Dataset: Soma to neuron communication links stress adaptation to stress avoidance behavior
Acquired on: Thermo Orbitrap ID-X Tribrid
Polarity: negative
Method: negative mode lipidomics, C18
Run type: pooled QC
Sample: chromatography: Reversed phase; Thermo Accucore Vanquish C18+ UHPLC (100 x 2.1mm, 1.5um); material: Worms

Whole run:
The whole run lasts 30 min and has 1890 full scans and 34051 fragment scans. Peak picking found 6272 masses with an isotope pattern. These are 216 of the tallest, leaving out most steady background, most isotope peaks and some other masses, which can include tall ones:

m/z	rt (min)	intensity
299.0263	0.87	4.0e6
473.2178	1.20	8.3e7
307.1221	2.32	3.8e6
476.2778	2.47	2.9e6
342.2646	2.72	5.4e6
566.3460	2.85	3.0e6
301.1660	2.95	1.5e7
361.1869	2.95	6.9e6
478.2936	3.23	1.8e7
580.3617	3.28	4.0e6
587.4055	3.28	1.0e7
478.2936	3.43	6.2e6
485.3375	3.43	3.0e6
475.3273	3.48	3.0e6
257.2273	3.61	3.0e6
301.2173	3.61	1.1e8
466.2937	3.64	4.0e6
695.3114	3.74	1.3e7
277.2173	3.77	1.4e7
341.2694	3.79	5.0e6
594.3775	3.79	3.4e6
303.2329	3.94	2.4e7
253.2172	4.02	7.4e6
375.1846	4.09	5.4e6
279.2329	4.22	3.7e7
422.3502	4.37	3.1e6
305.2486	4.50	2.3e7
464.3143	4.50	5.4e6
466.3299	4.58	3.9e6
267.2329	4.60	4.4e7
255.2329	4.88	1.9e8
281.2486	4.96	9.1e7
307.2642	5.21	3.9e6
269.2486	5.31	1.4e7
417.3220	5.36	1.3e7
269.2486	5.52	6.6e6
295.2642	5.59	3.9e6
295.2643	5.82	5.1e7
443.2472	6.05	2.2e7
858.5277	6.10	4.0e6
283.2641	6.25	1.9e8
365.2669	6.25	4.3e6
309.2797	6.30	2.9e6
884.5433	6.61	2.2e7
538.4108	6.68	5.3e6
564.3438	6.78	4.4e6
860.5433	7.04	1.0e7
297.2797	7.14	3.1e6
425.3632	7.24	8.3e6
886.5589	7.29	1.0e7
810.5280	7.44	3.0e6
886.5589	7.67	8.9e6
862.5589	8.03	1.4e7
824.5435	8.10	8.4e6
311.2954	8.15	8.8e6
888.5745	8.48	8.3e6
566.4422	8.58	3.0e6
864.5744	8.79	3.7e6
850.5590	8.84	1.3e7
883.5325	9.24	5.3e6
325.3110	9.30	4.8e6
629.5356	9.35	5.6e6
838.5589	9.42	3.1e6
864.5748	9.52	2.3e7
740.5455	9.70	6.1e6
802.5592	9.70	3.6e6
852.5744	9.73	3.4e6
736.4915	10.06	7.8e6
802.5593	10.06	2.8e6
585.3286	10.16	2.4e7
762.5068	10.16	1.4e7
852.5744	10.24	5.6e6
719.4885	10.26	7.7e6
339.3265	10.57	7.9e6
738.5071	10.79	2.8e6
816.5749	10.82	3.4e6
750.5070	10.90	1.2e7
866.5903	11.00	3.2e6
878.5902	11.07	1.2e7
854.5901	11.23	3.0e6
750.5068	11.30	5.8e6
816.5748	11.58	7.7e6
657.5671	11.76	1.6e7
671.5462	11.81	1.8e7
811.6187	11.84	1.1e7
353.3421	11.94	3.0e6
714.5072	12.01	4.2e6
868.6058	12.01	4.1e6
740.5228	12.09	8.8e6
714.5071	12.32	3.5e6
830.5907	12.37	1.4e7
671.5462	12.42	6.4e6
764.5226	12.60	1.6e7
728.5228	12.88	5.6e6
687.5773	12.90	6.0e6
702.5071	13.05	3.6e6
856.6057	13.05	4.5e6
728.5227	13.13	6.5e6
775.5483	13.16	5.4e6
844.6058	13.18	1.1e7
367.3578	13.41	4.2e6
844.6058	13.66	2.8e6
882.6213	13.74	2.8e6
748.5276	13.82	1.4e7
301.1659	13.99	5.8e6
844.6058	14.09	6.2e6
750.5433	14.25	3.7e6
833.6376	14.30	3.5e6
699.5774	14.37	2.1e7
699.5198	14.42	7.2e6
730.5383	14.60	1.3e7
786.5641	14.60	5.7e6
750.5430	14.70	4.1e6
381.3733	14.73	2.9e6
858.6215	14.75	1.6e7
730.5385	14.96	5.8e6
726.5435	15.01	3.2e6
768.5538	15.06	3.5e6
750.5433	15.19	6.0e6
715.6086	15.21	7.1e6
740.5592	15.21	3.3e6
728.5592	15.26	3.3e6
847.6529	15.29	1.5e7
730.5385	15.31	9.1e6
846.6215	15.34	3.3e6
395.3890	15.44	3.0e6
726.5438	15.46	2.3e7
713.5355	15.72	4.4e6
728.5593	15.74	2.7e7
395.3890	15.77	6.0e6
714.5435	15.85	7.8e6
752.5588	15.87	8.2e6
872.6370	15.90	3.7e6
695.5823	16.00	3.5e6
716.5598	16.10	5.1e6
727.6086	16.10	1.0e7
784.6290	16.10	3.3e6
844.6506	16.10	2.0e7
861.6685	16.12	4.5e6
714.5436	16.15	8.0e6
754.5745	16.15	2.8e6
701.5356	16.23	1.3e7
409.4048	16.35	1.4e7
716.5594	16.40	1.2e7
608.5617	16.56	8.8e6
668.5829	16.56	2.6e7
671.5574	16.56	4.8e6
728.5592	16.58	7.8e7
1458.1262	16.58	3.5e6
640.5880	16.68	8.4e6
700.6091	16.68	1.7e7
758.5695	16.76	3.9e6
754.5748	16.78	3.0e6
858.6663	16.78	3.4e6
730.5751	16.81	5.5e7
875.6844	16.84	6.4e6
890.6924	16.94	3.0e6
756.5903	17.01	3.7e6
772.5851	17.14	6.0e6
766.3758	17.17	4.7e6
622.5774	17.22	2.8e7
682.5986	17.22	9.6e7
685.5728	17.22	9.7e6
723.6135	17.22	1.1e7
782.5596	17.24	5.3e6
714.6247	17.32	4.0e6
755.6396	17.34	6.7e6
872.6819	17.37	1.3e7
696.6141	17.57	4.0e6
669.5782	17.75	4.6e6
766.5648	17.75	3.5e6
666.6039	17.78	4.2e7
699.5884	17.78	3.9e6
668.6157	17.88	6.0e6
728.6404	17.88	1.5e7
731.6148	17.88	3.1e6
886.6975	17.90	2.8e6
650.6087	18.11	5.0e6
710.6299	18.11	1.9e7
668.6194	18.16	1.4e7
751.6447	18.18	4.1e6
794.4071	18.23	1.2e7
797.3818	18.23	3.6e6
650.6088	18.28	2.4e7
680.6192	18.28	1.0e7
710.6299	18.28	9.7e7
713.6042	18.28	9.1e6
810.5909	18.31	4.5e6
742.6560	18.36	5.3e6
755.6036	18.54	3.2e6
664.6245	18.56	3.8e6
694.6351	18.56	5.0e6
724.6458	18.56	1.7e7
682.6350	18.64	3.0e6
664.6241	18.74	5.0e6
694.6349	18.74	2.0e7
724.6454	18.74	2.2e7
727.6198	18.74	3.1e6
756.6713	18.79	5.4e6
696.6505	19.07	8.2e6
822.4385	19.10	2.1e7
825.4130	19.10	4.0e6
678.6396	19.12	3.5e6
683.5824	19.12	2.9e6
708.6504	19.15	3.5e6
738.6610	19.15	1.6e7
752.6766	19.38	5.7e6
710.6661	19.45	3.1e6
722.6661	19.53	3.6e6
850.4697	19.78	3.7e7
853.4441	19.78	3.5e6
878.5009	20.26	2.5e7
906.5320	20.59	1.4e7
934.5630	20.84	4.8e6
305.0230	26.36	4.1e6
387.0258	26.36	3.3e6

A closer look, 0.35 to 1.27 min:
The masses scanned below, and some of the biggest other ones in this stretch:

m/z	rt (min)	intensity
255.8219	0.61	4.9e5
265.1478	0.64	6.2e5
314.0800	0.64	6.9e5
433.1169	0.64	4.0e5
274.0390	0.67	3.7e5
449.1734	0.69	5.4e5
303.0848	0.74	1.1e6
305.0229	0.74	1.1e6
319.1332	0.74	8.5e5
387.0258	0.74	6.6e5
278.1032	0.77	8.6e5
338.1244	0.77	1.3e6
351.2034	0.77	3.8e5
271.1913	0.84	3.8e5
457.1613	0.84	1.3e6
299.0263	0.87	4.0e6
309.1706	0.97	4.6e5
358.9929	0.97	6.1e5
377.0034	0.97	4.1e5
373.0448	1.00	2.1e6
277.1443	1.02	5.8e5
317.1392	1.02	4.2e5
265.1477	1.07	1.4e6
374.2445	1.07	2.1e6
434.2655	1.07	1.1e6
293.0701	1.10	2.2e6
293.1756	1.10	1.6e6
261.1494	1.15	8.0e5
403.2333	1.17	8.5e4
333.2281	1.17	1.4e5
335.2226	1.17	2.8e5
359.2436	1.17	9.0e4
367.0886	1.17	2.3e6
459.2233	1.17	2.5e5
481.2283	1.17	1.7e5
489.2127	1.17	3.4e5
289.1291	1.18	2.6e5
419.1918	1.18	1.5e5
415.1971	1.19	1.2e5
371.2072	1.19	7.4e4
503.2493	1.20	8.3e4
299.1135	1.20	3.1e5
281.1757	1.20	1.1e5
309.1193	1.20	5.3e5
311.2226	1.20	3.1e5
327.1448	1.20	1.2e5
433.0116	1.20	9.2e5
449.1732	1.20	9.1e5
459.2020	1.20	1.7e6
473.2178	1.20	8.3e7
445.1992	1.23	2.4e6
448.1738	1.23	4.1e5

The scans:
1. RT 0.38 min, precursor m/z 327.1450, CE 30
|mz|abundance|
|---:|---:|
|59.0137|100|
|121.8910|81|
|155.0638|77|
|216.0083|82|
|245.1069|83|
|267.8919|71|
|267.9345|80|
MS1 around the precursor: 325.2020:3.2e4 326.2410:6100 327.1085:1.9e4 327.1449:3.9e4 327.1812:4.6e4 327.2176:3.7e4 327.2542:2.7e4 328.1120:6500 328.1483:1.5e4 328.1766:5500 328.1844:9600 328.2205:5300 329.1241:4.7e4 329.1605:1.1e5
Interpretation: Tentative composition C16H23O7-. This scan alone may not settle the call. Much of the strong signal is not assigned to this ion. The spectrum may be mixed.

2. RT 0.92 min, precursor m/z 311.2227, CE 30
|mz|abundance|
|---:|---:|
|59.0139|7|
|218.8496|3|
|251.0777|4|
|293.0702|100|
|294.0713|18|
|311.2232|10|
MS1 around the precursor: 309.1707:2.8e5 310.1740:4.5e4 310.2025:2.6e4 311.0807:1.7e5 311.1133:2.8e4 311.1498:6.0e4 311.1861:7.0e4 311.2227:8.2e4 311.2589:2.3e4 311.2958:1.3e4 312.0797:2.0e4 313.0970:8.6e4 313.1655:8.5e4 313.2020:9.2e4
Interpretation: Tentative composition C18H31O4-. This ion alone may not settle the call. Much of the strong signal is not assigned to this ion. The spectrum may be mixed.

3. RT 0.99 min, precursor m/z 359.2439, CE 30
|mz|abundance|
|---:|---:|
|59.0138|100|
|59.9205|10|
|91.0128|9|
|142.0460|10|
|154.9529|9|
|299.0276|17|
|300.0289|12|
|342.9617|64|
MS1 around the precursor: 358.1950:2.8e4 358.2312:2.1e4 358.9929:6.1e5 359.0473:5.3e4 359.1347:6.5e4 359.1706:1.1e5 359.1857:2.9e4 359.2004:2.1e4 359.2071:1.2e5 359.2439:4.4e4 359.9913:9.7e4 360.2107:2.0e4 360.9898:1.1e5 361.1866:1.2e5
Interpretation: Tentative composition C19H35O6-. This ion alone may not settle the call. The spectrum may be mixed.

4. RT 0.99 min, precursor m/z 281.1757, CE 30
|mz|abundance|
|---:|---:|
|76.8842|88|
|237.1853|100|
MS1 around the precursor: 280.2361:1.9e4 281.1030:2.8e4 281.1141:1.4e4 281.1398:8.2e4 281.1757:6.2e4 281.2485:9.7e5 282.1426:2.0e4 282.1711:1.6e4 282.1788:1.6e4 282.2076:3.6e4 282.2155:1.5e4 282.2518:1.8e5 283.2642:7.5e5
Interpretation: Neutral losses: CO2 to 237.1853. Tentative composition C16H25O4-. Possibly formed in the source. The spectrum may be mixed.

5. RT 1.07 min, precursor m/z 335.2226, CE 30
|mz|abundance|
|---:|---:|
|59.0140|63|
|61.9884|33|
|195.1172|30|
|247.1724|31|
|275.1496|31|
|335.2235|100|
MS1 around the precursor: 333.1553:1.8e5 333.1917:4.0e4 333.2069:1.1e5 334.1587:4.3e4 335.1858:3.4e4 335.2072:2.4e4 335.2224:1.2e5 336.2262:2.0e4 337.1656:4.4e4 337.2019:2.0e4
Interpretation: Tentative composition C20H31O4-.

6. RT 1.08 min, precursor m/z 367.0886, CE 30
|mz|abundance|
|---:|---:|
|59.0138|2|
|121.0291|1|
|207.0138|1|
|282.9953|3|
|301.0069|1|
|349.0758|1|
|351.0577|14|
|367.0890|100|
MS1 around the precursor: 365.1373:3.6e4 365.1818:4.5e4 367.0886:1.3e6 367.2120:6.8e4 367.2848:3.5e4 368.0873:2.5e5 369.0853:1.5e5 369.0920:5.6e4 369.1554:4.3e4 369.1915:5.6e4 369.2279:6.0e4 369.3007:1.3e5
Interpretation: Reads as metal adduct ion.

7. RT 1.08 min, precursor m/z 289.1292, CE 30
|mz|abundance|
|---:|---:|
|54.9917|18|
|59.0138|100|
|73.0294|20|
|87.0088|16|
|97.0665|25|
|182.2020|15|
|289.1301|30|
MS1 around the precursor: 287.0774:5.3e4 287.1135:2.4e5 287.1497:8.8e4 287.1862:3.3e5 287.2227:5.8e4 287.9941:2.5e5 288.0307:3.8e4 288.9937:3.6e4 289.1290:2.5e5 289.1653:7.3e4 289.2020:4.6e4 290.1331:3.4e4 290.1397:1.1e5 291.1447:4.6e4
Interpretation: Tentative composition C13H21O7-.

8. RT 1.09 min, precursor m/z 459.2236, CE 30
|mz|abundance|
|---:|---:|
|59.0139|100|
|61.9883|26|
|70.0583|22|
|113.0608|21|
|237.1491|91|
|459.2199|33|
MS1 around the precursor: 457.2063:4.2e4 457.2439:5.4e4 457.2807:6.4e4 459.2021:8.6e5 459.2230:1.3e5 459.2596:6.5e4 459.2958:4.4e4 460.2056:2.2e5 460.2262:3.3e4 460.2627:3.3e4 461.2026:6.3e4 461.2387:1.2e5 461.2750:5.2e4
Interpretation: Tentative composition C22H35O10-. This scan alone may not settle the call. The spectrum may be mixed.

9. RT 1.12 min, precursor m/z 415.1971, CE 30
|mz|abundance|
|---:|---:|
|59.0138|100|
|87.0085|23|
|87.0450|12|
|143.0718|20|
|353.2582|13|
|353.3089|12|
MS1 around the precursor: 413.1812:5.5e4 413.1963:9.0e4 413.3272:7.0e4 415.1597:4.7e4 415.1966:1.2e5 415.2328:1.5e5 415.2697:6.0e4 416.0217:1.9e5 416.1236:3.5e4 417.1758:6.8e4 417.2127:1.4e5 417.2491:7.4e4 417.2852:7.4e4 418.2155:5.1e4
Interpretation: Tentative composition C20H31O9-. The spectrum may be mixed.

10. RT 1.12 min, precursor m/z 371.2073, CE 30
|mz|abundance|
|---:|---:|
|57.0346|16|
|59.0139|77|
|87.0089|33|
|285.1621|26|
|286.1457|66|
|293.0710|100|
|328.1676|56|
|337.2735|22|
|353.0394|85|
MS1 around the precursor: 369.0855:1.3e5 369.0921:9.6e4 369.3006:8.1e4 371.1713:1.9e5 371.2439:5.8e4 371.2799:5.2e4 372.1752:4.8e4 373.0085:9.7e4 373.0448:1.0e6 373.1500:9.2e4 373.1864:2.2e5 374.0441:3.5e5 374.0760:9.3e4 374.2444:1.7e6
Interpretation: Tentative composition C19H31O7-. This ion alone may not settle the call. Much of the strong signal is not assigned to this ion.

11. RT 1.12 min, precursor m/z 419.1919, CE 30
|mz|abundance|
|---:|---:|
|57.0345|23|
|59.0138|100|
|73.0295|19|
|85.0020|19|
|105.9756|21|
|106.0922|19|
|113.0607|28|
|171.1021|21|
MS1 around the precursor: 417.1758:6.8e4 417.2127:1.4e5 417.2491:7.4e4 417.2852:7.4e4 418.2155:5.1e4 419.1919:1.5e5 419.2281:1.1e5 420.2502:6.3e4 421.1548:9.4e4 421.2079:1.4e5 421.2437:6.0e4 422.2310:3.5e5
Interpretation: Ion formula C19H31O10-; adduct and structure open.

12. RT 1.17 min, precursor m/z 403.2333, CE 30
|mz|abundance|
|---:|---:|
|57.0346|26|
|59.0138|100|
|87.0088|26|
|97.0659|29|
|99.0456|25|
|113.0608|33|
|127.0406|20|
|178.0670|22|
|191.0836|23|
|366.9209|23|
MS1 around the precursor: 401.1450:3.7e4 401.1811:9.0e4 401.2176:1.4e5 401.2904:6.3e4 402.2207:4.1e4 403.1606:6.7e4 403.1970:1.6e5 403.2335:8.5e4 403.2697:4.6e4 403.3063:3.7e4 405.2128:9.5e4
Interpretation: Ion formula C20H35O8-; adduct and structure open.

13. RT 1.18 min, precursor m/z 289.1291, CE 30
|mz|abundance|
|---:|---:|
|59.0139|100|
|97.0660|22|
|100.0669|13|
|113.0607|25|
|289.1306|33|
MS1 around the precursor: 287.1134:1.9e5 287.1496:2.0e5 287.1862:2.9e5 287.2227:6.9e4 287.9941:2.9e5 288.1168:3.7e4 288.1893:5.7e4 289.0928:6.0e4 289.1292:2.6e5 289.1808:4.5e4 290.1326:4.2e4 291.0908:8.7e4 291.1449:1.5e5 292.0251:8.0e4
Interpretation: Ion formula C13H21O7-; adduct and structure open.

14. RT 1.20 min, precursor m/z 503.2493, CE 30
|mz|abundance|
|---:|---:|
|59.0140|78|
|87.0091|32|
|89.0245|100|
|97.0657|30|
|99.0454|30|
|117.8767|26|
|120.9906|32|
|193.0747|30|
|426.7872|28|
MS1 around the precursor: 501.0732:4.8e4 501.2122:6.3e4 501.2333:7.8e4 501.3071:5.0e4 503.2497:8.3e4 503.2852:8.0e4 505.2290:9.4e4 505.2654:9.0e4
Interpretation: Tentative composition C24H39O11-.

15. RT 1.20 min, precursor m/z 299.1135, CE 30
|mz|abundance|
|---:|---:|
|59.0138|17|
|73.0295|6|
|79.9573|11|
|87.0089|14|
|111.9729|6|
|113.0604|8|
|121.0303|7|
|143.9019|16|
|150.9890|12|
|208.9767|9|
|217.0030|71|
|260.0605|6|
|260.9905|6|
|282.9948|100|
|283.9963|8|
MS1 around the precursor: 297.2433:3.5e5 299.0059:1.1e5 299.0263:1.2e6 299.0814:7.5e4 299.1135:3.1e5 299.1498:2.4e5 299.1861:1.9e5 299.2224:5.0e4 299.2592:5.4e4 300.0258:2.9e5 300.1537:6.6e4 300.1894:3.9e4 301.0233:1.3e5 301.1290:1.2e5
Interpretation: No confident formula. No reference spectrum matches. The spectrum may be mixed.

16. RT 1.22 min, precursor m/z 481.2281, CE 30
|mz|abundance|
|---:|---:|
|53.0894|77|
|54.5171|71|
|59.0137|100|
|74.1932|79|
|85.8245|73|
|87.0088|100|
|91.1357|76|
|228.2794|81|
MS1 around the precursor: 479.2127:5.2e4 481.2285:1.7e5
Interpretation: Tentative composition C21H37O12-. This ion alone may not settle the call. Much of the strong signal is not assigned to this ion.

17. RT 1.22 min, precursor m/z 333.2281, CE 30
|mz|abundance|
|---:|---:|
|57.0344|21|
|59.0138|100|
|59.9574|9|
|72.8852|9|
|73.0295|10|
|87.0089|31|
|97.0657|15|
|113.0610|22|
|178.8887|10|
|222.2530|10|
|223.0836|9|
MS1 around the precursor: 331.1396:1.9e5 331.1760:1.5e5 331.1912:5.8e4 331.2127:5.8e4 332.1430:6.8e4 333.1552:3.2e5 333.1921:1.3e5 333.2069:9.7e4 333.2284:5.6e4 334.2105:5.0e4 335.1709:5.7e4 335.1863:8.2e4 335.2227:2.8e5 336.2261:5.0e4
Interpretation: Tentative composition C17H33O6-. The spectrum may be mixed.

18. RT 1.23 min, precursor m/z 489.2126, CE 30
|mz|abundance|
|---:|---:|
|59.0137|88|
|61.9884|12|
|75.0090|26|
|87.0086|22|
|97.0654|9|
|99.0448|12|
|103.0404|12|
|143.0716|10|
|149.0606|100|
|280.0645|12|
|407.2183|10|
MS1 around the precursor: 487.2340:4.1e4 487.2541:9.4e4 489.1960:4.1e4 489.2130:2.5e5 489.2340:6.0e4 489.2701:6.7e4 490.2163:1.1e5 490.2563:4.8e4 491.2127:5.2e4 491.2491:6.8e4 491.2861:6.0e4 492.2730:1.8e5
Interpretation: Tentative composition C26H33O9-. This scan alone may not settle the call.

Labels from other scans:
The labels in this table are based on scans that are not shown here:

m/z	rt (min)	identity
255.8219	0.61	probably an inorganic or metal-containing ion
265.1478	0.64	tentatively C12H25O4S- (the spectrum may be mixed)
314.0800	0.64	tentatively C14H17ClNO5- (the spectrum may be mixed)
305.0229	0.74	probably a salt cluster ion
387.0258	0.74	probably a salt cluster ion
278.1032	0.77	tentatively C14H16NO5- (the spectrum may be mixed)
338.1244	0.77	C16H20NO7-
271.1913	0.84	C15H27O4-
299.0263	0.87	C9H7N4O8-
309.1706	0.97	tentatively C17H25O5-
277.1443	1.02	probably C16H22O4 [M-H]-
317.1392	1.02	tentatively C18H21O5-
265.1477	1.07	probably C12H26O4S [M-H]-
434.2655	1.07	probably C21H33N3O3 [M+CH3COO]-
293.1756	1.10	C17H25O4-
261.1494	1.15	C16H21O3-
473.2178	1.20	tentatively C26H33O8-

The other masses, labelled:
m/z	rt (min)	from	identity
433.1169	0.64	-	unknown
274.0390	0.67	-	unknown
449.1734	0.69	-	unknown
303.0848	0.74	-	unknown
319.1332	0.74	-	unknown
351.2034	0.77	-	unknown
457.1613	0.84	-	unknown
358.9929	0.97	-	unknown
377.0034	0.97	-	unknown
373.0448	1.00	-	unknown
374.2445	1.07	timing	probably [M-H]- of the molecule that gives 434.2655 (C21H33N3O3)
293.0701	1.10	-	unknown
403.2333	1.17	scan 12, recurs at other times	C20H35O8- (perhaps background, or a peak's tail)
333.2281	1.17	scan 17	tentatively C17H33O6- (the spectrum may be mixed)
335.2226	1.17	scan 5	tentatively C20H31O4-
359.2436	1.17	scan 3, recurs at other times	tentatively C19H35O6- (the spectrum may be mixed) (perhaps background, or a peak's tail)
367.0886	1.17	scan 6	probably a metal adduct ion
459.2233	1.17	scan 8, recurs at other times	tentatively C22H35O10- (the spectrum may be mixed) (perhaps background, or a peak's tail)
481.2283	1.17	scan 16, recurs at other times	tentatively C21H37O12- (the spectrum may be mixed) (perhaps background, or a peak's tail)
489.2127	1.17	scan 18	tentatively C26H33O9-
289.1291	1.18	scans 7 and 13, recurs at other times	tentatively C13H21O7- (perhaps background, or a peak's tail)
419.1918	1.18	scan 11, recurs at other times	C19H31O10- (perhaps background, or a peak's tail)
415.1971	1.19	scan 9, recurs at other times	tentatively C20H31O9- (the spectrum may be mixed) (perhaps background, or a peak's tail)
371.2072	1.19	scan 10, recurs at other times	tentatively C19H31O7- (the spectrum may be mixed) (perhaps background, or a peak's tail)
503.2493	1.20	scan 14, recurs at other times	tentatively C24H39O11- (perhaps background, or a peak's tail)
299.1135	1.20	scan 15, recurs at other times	unknown (perhaps background, or a peak's tail)
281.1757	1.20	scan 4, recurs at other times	tentatively C16H25O4- (the spectrum may be mixed) (perhaps background, or a peak's tail)
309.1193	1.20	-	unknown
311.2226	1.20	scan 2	tentatively C18H31O4- (the spectrum may be mixed)
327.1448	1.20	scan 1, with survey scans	probably an isotope peak of 325.1478, and not the ion that its scan alone suggests
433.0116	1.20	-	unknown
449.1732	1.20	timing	probably [M+Cl]- of the molecule that gives 473.2178 (tentatively C24H30O6)
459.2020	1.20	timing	probably [M+HCOO]- of the molecule that gives 473.2178 (tentatively C24H30O6)
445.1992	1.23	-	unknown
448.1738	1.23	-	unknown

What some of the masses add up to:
- At 1.07 min, 2 masses probably come from one molecule, C21H33N3O3: 434.2655 [M+CH3COO]- and 374.2445 [M-H]-.
- At 1.20 min, 3 masses probably come from one molecule, C24H30O6: 473.2178 [M+CH3COO]-, 459.2020 [M+HCOO]- and 449.1732 [M+Cl]-.